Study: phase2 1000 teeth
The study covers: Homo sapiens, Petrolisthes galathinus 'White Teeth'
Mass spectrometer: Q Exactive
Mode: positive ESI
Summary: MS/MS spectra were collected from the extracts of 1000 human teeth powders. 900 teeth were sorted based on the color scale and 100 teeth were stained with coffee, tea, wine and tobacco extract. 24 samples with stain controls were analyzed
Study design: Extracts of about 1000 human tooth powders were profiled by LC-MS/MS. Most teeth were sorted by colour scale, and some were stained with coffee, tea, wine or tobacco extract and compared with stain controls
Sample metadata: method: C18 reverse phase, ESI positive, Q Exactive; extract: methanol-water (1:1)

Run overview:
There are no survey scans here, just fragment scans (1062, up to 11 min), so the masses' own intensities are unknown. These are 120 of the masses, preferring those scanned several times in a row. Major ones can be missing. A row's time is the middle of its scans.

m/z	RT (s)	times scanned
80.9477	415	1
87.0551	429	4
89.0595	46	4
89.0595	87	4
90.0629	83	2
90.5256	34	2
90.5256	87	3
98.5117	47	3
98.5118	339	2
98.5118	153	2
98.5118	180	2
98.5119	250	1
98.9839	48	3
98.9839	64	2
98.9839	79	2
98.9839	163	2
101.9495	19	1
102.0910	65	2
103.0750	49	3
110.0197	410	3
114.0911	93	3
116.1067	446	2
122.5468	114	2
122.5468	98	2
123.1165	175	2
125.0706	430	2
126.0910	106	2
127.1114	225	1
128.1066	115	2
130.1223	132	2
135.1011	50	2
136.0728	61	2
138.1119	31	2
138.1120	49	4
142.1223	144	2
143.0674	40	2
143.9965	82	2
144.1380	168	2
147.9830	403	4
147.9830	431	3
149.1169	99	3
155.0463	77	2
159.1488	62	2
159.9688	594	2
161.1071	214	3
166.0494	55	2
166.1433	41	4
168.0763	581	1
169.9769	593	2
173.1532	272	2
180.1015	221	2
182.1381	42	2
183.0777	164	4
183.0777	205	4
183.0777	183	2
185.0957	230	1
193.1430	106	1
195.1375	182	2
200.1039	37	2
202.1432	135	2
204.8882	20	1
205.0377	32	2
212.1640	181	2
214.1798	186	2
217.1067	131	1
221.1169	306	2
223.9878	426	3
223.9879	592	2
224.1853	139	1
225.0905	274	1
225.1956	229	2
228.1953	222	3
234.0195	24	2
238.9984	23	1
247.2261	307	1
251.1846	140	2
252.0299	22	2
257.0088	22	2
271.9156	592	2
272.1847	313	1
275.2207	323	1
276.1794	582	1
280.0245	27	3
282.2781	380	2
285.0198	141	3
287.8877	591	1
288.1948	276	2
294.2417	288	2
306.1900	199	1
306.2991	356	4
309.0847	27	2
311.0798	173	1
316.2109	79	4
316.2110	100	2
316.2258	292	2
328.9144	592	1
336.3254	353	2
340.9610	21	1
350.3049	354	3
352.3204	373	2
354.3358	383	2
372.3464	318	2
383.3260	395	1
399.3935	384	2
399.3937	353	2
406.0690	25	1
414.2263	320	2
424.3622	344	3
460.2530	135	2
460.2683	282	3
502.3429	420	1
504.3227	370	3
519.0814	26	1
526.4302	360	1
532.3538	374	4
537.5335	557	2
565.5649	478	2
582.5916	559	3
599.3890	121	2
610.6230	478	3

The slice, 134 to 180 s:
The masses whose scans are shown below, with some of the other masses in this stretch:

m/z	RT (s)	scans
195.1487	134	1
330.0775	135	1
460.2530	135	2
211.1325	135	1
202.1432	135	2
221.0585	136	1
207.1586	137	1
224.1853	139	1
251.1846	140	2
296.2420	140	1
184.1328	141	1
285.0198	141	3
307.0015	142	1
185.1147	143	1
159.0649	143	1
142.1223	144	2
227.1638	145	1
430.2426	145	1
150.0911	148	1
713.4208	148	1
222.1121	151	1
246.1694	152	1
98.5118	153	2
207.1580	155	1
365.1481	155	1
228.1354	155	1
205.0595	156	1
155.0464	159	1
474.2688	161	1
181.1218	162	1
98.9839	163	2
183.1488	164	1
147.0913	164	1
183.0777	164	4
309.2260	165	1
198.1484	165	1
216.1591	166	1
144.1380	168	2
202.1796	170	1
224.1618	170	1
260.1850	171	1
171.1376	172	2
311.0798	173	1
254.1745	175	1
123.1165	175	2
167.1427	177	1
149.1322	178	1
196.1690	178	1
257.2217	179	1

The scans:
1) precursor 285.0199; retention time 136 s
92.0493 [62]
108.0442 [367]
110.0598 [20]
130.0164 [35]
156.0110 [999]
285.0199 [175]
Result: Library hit: Sulfachloropyridazine; C10H9ClN4O2S; [M+H]+; Nc1ccc(S(=O)(=O)Nc2ccc(Cl)nn2)cc1. Isomers are not excluded. (Benzenoids > Benzene and substituted derivatives).
Fragment ions:
- 92.0493 = C6H6N+ from *c1ccc(N)cc1
- 108.0442 = C6H6NO+
- 110.0598 = C6H8NO+
- 130.0164 = C4H5ClN3+ from *Nc1ccc(Cl)nn1
- 156.0110 = C6H6NO2S+ from *S(=O)(=O)c1ccc(N)cc1
- 285.0199 = C10H10ClN4O2S+ (precursor)

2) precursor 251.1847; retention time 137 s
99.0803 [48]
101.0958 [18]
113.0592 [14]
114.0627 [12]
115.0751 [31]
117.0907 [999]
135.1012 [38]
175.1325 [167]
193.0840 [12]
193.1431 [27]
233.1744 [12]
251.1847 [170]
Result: Ion formula C12H27O5+; adduct and structure open. (p = 1.00). Likely class: Organooxygen compounds.
Fragment ions:
- 99.0803 = C6H11O+
- 117.0907 = C6H13O2+
- 175.1325 = C9H19O3+ (loss of C3H8O2)
- 251.1847 = C12H27O5+ (precursor)

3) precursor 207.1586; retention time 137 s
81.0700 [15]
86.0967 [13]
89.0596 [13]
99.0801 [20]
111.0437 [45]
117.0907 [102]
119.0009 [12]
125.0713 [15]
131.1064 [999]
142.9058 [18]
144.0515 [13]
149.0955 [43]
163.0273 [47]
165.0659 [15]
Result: Likely formula C10H22O4 ([M+H]+, ion C10H23O4+). (p = 0.96). Likely class: Organooxygen compounds.
Chance of each structure for C10H22O4 [M+H]+:
- COCC(C)OCC(C)OCC(C)O 0.16
- 3-[3-(3-methoxypropoxy)propoxy]propan-1-ol, COCCCOCCCOCCCO 0.04
- none of these 0.80
Fragment ions:
- 117.0907 = C6H13O2+ (loss of C4H10O2)
- 131.1064 = C7H15O2+ (loss of C3H8O2)

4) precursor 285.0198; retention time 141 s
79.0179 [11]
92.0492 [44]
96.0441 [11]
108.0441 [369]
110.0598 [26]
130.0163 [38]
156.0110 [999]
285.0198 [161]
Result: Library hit: Sulfachloropyridazine; C10H9ClN4O2S; [M+H]+; Nc1ccc(S(=O)(=O)Nc2ccc(Cl)nn2)cc1. Belongs to Benzene and substituted derivatives.
Fragment ions:
- 92.0492 = C6H6N+ from *c1ccc(N)cc1
- 108.0441 = C6H6NO+
- 110.0598 = C6H8NO+
- 130.0163 = C4H5ClN3+ from *Nc1ccc(Cl)nn1
- 156.0110 = C6H6NO2S+ from *S(=O)(=O)c1ccc(N)cc1
- 285.0198 = C10H10ClN4O2S+ (precursor)

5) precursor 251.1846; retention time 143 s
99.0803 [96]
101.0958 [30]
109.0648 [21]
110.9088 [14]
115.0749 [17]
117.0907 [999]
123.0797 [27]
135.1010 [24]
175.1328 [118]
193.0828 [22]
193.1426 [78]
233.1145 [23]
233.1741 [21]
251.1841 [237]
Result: Ion formula C12H27O5+; adduct and structure open. (p = 1.00). Likely class: Organooxygen compounds.
Fragment ions:
- 99.0803 = C6H11O+
- 117.0907 = C6H13O2+
- 175.1328 = C9H19O3+ (loss of C3H8O2)
- 193.1426 = C9H21O4+ (loss of C3H6O)
- 251.1841 = C12H27O5+ (precursor)

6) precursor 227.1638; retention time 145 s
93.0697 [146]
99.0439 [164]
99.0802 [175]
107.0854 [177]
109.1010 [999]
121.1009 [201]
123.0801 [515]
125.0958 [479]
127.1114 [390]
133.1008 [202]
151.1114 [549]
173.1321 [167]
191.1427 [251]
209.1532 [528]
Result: Likely formula C13H22O3 ([M+H]+, ion C13H23O3+). (p = 0.90).
Chance of each structure for C13H22O3 [M+H]+:
- 6,6-dimethyl-2,5,10-undecanetrione, CC(=O)CCCC(C)(C)C(=O)CCC(C)=O 0.19
- none of these 0.81
Fragment ions:
- 93.0697 = C7H9+
- 99.0439 = C5H7O2+
- 99.0802 = C6H11O+
- 107.0854 = C8H11+
- 109.1010 = C8H13+
- 121.1009 = C9H13+
- 123.0801 = C8H11O+
- 125.0958 = C8H13O+
- 127.1114 = C8H15O+
- 133.1008 = C10H13+
- 151.1114 = C10H15O+ (loss of C3H8O2)
- 173.1321 = C13H17+ (loss of 3 H2O)
- 191.1427 = C13H19O+ (loss of 2 H2O)
- 209.1532 = C13H21O2+ (loss of H2O)

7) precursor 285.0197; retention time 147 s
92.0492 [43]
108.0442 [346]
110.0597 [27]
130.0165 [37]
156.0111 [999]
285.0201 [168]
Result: C10H9ClN4O2S, seen as [M+H]+. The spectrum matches Sulfachloropyridazine, Nc1ccc(S(=O)(=O)Nc2ccc(Cl)nn2)cc1 (MSI level 2). Class: Benzenoids / Benzene and substituted derivatives.
Fragment ions:
- 92.0492 = C6H6N+ from *c1ccc(N)cc1
- 108.0442 = C6H6NO+
- 110.0597 = C6H8NO+
- 130.0165 = C4H5ClN3+ from *Nc1ccc(Cl)nn1
- 156.0111 = C6H6NO2S+ from *S(=O)(=O)c1ccc(N)cc1
- 285.0201 = C10H10ClN4O2S+ (precursor)

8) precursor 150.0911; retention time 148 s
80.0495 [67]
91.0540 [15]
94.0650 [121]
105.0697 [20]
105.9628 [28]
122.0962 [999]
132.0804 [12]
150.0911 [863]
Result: Ion formula C9H12NO+; adduct and structure open. (p = 1.00).
Fragment ions:
- 80.0495 = C5H6N+ (loss of C4H6O)
- 94.0650 = C6H8N+ (loss of C3H4O)
- 122.0962 = C8H12N+ (loss of CO)
- 150.0911 = C9H12NO+ (precursor)

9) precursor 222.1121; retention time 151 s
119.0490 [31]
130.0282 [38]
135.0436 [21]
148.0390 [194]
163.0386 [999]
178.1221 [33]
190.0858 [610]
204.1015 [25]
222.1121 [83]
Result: Likely formula C12H15NO3 ([M+H]+, ion C12H16NO3+). (p = 0.99). Likely class: Benzene and substituted derivatives.
Chance of each structure for C12H15NO3 [M+H]+:
- methyl 2-(propylcarbamoyl)benzoate, CCCNC(=O)c1ccccc1C(=O)OC 0.49
- none of these 0.51
Fragment ions:
- 148.0390 = C8H6NO2+ (loss of C4H10O)
- 163.0386 = C9H7O3+ (loss of C3H9N)
- 190.0858 = C11H12NO2+ (loss of CH4O)
- 222.1121 = C12H16NO3+ (precursor)

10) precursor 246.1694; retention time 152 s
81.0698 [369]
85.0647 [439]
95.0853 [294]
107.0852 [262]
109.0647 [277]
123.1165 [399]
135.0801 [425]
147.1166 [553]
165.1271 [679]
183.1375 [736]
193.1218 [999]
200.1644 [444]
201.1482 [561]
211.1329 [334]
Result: Ion formula C12H24NO4+; adduct and structure open. (p = 1.00).
Fragment ions:
- 81.0698 = C6H9+
- 85.0647 = C5H9O+
- 95.0853 = C7H11+
- 107.0852 = C8H11+
- 109.0647 = C7H9O+
- 123.1165 = C9H15+
- 135.0801 = C9H11O+
- 147.1166 = C11H15+
- 165.1271 = C11H17O+
- 183.1375 = C11H19O2+ (loss of CH5NO2)
- 193.1218 = C12H17O2+ (loss of 2 H2O + NH3)
- 200.1644 = C11H22NO2+ (loss of CH2O2)
- 201.1482 = C11H21O3+ (loss of CH3NO)
- 211.1329 = C12H19O3+ (loss of H2O + NH3)

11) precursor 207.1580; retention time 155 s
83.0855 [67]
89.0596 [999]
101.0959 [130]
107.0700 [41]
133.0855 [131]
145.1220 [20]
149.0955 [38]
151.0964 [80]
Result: C10H22O4, seen as [M+H]+; assigned to Triethylene glycol monobutyl ether, CCCCOCCOCCOCCO. (p = 0.98). Likely class: Organooxygen compounds.
Chance of each structure for C10H22O4 [M+H]+:
- Triethylene glycol monobutyl ether, CCCCOCCOCCOCCO 0.98
- none of these 0.02
Fragment ions:
- 83.0855 = C6H11+
- 89.0596 = C4H9O2+ from *CCOCCO
- 101.0959 = C6H13O+ from *CCOCCCC
- 107.0700 = C4H11O3+ from *OCCOCCO
- 133.0855 = C6H13O3+ from *CCOCCOCCO
- 151.0964 = C6H15O4+ from *OCCOCCOCCO

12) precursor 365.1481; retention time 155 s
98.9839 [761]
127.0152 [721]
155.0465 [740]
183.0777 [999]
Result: Ion formula C12H31O8P2+; adduct and structure open. (p = 1.00). Likely class: Organic phosphoric acids and derivatives.
Fragment ions:
- 98.9839 = H4O4P+
- 127.0152 = C2H8O4P+
- 155.0465 = C4H12O4P+
- 183.0777 = C6H16O4P+

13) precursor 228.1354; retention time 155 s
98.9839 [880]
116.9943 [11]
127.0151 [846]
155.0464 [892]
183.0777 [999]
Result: Likely formula C8H19O4P ([M+NH4]+, ion C8H23NO4P+). (p = 0.97). Likely class: Organic phosphoric acids and derivatives.
Chance of each structure for C8H19O4P [M+NH4]+:
- butyl diethyl phosphate, CCCCOP(=O)(OCC)OCC 0.40
- diethyl 2-methylpropyl phosphate, CCOP(=O)(OCC)OCC(C)C 0.03
- none of these 0.57
Fragment ions:
- 98.9839 = H4O4P+
- 127.0151 = C2H8O4P+
- 155.0464 = C4H12O4P+ (loss of C4H11N)
- 183.0777 = C6H16O4P+ (loss of C2H7N)

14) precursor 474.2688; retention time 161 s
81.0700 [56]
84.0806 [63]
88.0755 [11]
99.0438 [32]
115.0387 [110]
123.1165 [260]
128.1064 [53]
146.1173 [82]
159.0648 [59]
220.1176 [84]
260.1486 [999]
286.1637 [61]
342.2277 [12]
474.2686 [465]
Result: Likely formula C23H39NO9 ([M+H]+, ion C23H40NO9+). (p = 0.94). Likely class: Carboxylic acids and derivatives.
Chance of each structure for C23H39NO9 [M+H]+:
- COC(=O)CCC(=O)OCCOCCN1C(C)(C)CC(OC(=O)CCC(=O)OC)CC1(C)C (in silico) 0.22
- none of these 0.78
Fragment ions:
- 81.0700 = C6H9+
- 84.0806 = C5H10N+
- 115.0387 = C5H7O3+
- 123.1165 = C9H15+
- 128.1064 = C7H14NO+
- 146.1173 = C7H16NO2+
- 159.0648 = C7H11O4+
- 220.1176 = C9H18NO5+
- 260.1486 = C12H22NO5+
- 286.1637 = C14H24NO5+
- 474.2686 = C23H40NO9+ (precursor)

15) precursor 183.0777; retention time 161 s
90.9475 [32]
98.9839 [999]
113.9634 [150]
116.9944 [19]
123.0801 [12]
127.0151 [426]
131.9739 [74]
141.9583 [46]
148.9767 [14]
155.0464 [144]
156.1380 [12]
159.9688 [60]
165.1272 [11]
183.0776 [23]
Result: C6H15O4P, seen as [M+H]+; assigned to Triethyl phosphate, CCOP(=O)(OCC)OCC. (p = 0.97). Likely class: Organic phosphoric acids and derivatives.
Chance of each structure for C6H15O4P [M+H]+:
- Triethyl phosphate, CCOP(=O)(OCC)OCC 0.97
- none of these 0.03
Fragment ions:
- 98.9839 = H4O4P+ (loss of C6H12)
- 127.0151 = C2H8O4P+ (loss of C4H8)
- 155.0464 = C4H12O4P+ (loss of C2H4)
- 183.0776 = C6H16O4P+ (precursor)

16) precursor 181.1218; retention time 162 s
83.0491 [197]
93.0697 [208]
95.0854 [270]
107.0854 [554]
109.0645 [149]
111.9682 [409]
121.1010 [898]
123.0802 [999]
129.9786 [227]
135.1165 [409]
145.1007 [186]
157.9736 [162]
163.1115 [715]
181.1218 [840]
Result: Ion formula C11H17O2+; adduct and structure open. (p = 1.00).
Fragment ions:
- 83.0491 = C5H7O+ (loss of C6H10O)
- 93.0697 = C7H9+ (loss of C4H8O2)
- 95.0854 = C7H11+ (loss of C4H6O2)
- 107.0854 = C8H11+ (loss of C3H6O2)
- 109.0645 = C7H9O+ (loss of C4H8O)
- 121.1010 = C9H13+ (loss of C2H4O2)
- 123.0802 = C8H11O+ (loss of C3H6O)
- 135.1165 = C10H15+ (loss of CH2O2)
- 145.1007 = C11H13+ (loss of 2 H2O)
- 163.1115 = C11H15O+ (loss of H2O)
- 181.1218 = C11H17O2+ (precursor)

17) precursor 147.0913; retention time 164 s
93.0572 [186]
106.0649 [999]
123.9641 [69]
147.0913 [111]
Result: Ion formula C9H11N2+; adduct and structure open. (p = 1.00).
Fragment ions:
- 93.0572 = C6H7N+•
- 106.0649 = C7H8N+ (loss of C2H3N)
- 147.0913 = C9H11N2+ (precursor)

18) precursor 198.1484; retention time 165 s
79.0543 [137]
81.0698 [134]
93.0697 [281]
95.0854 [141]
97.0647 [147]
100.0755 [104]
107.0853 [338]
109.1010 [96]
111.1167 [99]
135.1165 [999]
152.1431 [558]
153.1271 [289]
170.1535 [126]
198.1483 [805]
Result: Ion formula C11H20NO2+; adduct and structure open. (p = 1.00).
Fragment ions:
- 79.0543 = C6H7+
- 81.0698 = C6H9+
- 93.0697 = C7H9+
- 95.0854 = C7H11+
- 97.0647 = C6H9O+
- 100.0755 = C5H10NO+ (loss of C6H10O)
- 107.0853 = C8H11+ (loss of C3H9NO2)
- 109.1010 = C8H13+ (loss of C3H7NO2)
- 111.1167 = C8H15+ (loss of C3H5NO2)
- 135.1165 = C10H15+ (loss of CH5NO2)
- 152.1431 = C10H18N+ (loss of CH2O2)
- 153.1271 = C10H17O+ (loss of CH3NO)
- 170.1535 = C10H20NO+ (loss of CO)
- 198.1483 = C11H20NO2+ (precursor)

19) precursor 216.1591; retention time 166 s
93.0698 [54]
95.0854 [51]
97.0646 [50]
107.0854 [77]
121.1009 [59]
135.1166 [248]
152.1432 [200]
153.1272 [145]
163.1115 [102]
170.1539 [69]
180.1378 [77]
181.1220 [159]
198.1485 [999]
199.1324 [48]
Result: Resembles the [M+H]+ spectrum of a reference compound (CCCC(C)CC(CN)CC(=O)O, m/z 188.1645); the precursor differs by +CO. Formula C11H21NO3, [M+H]+. The formula is firmer than the structure.
Fragment ions:
- 93.0698 = C7H9+
- 95.0854 = C7H11+
- 97.0646 = C6H9O+
- 107.0854 = C8H11+
- 135.1166 = C10H15+
- 152.1432 = C10H18N+ (loss of CH2O2 + H2O)
- 153.1272 = C10H17O+ (loss of CH5NO2)
- 163.1115 = C11H15O+ (loss of 2 H2O + NH3)
- 170.1539 = C10H20NO+ (loss of CH2O2)
- 180.1378 = C11H18NO+ (loss of 2 H2O)
- 181.1220 = C11H17O2+ (loss of H2O + NH3)
- 198.1485 = C11H20NO2+ (loss of H2O)
- 199.1324 = C11H19O3+ (loss of NH3)

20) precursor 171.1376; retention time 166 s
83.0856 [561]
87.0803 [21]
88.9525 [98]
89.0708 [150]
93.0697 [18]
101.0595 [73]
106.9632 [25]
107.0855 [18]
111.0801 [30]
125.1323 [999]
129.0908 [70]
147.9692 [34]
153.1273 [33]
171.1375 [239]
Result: Likely formula C10H18O2 ([M+H]+, ion C10H19O2+). (p = 0.98).
Fragment ions:
- 83.0856 = C6H11+ (loss of C4H8O2)
- 101.0595 = C5H9O2+ (loss of C5H10)
- 125.1323 = C9H17+ (loss of CH2O2)
- 129.0908 = C7H13O2+ (loss of C3H6)
- 171.1375 = C10H19O2+ (precursor)

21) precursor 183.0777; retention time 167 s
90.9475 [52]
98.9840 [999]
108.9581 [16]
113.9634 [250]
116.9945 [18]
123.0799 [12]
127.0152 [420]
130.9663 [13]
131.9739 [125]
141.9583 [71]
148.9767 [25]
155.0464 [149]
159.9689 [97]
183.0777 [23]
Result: C6H15O4P, seen as [M+H]+; assigned to Triethyl phosphate, CCOP(=O)(OCC)OCC. (p = 0.97). Likely class: Organic phosphoric acids and derivatives.
Chance of each structure for C6H15O4P [M+H]+:
- Triethyl phosphate, CCOP(=O)(OCC)OCC 0.97
- none of these 0.03
Fragment ions:
- 98.9840 = H4O4P+ (loss of C6H12)
- 127.0152 = C2H8O4P+ (loss of C4H8)
- 155.0464 = C4H12O4P+ (loss of C2H4)
- 183.0777 = C6H16O4P+ (precursor)

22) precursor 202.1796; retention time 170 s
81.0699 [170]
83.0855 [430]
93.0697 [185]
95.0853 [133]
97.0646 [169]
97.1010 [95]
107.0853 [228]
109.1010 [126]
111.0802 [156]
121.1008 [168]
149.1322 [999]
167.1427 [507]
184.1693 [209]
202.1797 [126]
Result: Ion formula C11H24NO2+; adduct and structure open. (p = 1.00).
Fragment ions:
- 81.0699 = C6H9+
- 83.0855 = C6H11+
- 93.0697 = C7H9+
- 95.0853 = C7H11+
- 97.0646 = C6H9O+
- 97.1010 = C7H13+
- 107.0853 = C8H11+
- 109.1010 = C8H13+
- 111.0802 = C7H11O+
- 121.1008 = C9H13+
- 149.1322 = C11H17+ (loss of 2 H2O + NH3)
- 167.1427 = C11H19O+ (loss of H2O + NH3)
- 184.1693 = C11H22NO+ (loss of H2O)
- 202.1797 = C11H24NO2+ (precursor)

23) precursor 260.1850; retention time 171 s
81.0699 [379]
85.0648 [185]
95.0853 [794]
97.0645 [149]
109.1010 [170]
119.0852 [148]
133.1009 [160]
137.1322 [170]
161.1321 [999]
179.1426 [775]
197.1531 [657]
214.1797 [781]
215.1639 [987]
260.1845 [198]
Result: Ion formula C13H26NO4+; adduct and structure open. (p = 0.99).
Fragment ions:
- 81.0699 = C6H9+
- 85.0648 = C5H9O+
- 95.0853 = C7H11+
- 97.0645 = C6H9O+
- 109.1010 = C8H13+
- 119.0852 = C9H11+
- 133.1009 = C10H13+
- 137.1322 = C10H17+
- 161.1321 = C12H17+
- 179.1426 = C12H19O+
- 197.1531 = C12H21O2+ (loss of CH5NO2)
- 214.1797 = C12H24NO2+ (loss of CH2O2)
- 215.1639 = C12H23O3+ (loss of CH3NO)
- 260.1845 = C13H26NO4+ (precursor)

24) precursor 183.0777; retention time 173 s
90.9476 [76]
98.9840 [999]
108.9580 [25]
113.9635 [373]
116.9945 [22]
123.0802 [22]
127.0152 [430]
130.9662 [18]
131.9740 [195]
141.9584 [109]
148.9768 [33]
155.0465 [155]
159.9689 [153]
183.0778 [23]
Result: C6H15O4P, seen as [M+H]+; assigned to Triethyl phosphate, CCOP(=O)(OCC)OCC. (p = 0.97). Likely class: Organic phosphoric acids and derivatives.
Chance of each structure for C6H15O4P [M+H]+:
- Triethyl phosphate, CCOP(=O)(OCC)OCC 0.97
- none of these 0.03
Fragment ions:
- 98.9840 = H4O4P+ (loss of C6H12)
- 127.0152 = C2H8O4P+ (loss of C4H8)
- 155.0465 = C4H12O4P+ (loss of C2H4)
- 183.0778 = C6H16O4P+ (precursor)

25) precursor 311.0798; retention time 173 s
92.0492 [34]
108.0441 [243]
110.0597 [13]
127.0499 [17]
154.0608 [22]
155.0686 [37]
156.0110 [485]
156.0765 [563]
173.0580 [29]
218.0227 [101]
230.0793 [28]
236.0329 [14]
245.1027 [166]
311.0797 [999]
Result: [M+H]+ of Sulfadimethoxine (C12H14N4O4S); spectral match. COc1cc(NS(=O)(=O)c2ccc(N)cc2)nc(OC)n1 No standard was run, so an isomer is possible. (Benzenoids > Benzene and substituted derivatives).
Fragment ions:
- 92.0492 = C6H6N+ from *c1ccc(N)cc1
- 108.0441 = C6H6NO+
- 110.0597 = C6H8NO+
- 127.0499 = C5H7N2O2+
- 154.0608 = C6H8N3O2+ from *Nc1cc(OC)nc(OC)n1
- 156.0110 = C6H6NO2S+ from *S(=O)(=O)c1ccc(N)cc1
- 156.0765 = C6H10N3O2+ from *Nc1cc(OC)nc(OC)n1
- 218.0227 = C6H8N3O4S+ from *S(=O)(=O)Nc1cc(OC)nc(OC)n1
- 245.1027 = C12H13N4O2+ (loss of H2O2S)
- 311.0797 = C12H15N4O4S+ (precursor)

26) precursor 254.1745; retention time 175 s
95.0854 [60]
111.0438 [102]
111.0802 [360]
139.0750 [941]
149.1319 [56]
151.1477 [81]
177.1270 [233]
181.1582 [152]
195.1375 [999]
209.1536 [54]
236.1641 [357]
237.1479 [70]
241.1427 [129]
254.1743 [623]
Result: Likely formula C14H23NO3 ([M+H]+, ion C14H24NO3+). (p = 0.96).
Fragment ions:
- 95.0854 = C7H11+
- 111.0438 = C6H7O2+
- 111.0802 = C7H11O+
- 139.0750 = C8H11O2+
- 149.1319 = C11H17+
- 151.1477 = C11H19+
- 177.1270 = C12H17O+ (loss of C2H7NO2)
- 181.1582 = C12H21O+ (loss of C2H3NO2)
- 195.1375 = C12H19O2+ (loss of C2H5NO)
- 209.1536 = C13H21O2+ (loss of CH3NO)
- 236.1641 = C14H22NO2+ (loss of H2O)
- 237.1479 = C14H21O3+ (loss of NH3)
- 254.1743 = C14H24NO3+ (precursor)

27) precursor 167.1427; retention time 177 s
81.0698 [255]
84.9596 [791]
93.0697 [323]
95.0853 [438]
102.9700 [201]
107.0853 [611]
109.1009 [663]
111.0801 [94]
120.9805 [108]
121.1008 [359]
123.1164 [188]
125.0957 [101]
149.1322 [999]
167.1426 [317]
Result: Ion formula C11H19O+; adduct and structure open. (p = 1.00).
Fragment ions:
- 81.0698 = C6H9+ (loss of C5H10O)
- 93.0697 = C7H9+ (loss of C4H10O)
- 95.0853 = C7H11+ (loss of C4H8O)
- 107.0853 = C8H11+ (loss of C3H8O)
- 109.1009 = C8H13+ (loss of C3H6O)
- 111.0801 = C7H11O+ (loss of C4H8)
- 121.1008 = C9H13+ (loss of C2H6O)
- 123.1164 = C9H15+ (loss of C2H4O)
- 125.0957 = C8H13O+ (loss of C3H6)
- 149.1322 = C11H17+ (loss of H2O)
- 167.1426 = C11H19O+ (precursor)

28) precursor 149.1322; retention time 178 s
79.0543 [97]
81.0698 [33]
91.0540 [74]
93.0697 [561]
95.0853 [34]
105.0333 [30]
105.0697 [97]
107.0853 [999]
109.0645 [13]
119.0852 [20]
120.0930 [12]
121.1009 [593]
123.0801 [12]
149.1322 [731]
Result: Ion formula C11H17+; adduct and structure open. (p = 1.00).
Fragment ions:
- 79.0543 = C6H7+ (loss of C5H10)
- 91.0540 = C7H7+ (loss of C4H10)
- 93.0697 = C7H9+ (loss of C4H8)
- 105.0697 = C8H9+ (loss of C3H8)
- 107.0853 = C8H11+ (loss of C3H6)
- 121.1009 = C9H13+ (loss of C2H4)
- 149.1322 = C11H17+ (precursor)

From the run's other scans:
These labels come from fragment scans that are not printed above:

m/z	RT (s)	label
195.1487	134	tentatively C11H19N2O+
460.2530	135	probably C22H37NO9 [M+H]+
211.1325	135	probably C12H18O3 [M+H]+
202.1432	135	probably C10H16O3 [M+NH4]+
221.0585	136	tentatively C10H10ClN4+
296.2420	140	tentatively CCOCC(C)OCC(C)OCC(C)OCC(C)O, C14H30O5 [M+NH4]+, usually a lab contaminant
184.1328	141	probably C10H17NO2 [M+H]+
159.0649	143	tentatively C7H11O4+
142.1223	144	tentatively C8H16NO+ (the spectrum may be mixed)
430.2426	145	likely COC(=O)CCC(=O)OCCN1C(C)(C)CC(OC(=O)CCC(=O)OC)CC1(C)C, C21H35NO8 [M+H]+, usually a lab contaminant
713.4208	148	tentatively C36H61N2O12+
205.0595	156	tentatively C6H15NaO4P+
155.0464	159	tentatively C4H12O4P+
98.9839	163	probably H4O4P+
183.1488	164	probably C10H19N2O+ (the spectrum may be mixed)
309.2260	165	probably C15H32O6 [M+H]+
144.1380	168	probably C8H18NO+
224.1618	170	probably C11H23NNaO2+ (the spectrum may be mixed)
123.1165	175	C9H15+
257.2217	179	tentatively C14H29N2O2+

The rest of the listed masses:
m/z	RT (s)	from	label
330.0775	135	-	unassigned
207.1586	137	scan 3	probably C10H22O4 [M+H]+
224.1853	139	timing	probably [M+NH4]+ of the molecule that gives 207.1586 (C10H22O4)
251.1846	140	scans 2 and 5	C12H27O5+
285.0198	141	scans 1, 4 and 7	putatively Sulfachloropyridazine, C10H9ClN4O2S [M+H]+, often an added standard
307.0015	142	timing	probably [M+Na]+ of the molecule that gives 285.0198 (putatively Sulfachloropyridazine), often an added standard
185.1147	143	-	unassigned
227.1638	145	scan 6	probably C13H22O3 [M+H]+
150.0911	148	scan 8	C9H12NO+
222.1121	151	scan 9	probably C12H15NO3 [M+H]+
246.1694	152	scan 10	C12H24NO4+
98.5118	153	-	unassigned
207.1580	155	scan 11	Triethylene glycol monobutyl ether, C10H22O4 [M+H]+, usually a lab contaminant
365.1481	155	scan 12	C12H31O8P2+
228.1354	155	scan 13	probably C8H19O4P [M+NH4]+
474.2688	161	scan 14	probably C23H39NO9 [M+H]+
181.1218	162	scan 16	C11H17O2+
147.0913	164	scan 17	C9H11N2+
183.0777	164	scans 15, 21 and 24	Triethyl phosphate, C6H15O4P [M+H]+, usually a lab contaminant
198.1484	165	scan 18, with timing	probably [M+H-H2O]+ of the molecule that gives 216.1591 (C11H21NO3)
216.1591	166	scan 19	probably C11H21NO3 [M+H]+
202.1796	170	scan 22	C11H24NO2+
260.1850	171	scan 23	C13H26NO4+
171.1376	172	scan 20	probably C10H18O2 [M+H]+
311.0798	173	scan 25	putatively Sulfadimethoxine, C12H14N4O4S [M+H]+, often an added standard
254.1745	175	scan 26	probably C14H23NO3 [M+H]+
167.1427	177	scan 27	C11H19O+
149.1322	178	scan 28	C11H17+
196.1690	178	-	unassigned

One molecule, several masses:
- At 137 s, 2 masses probably come from one molecule, C10H22O4: 207.1586 [M+H]+ and 224.1853 [M+NH4]+.
- At 141 s, 2 masses probably come from one molecule, putatively Sulfachloropyridazine (C10H9ClN4O2S), often an added standard: 285.0198 [M+H]+ and 307.0015 [M+Na]+.
- At 166 s, 2 masses probably come from one molecule, C11H21NO3: 216.1591 [M+H]+ and 198.1484 [M+H-H2O]+.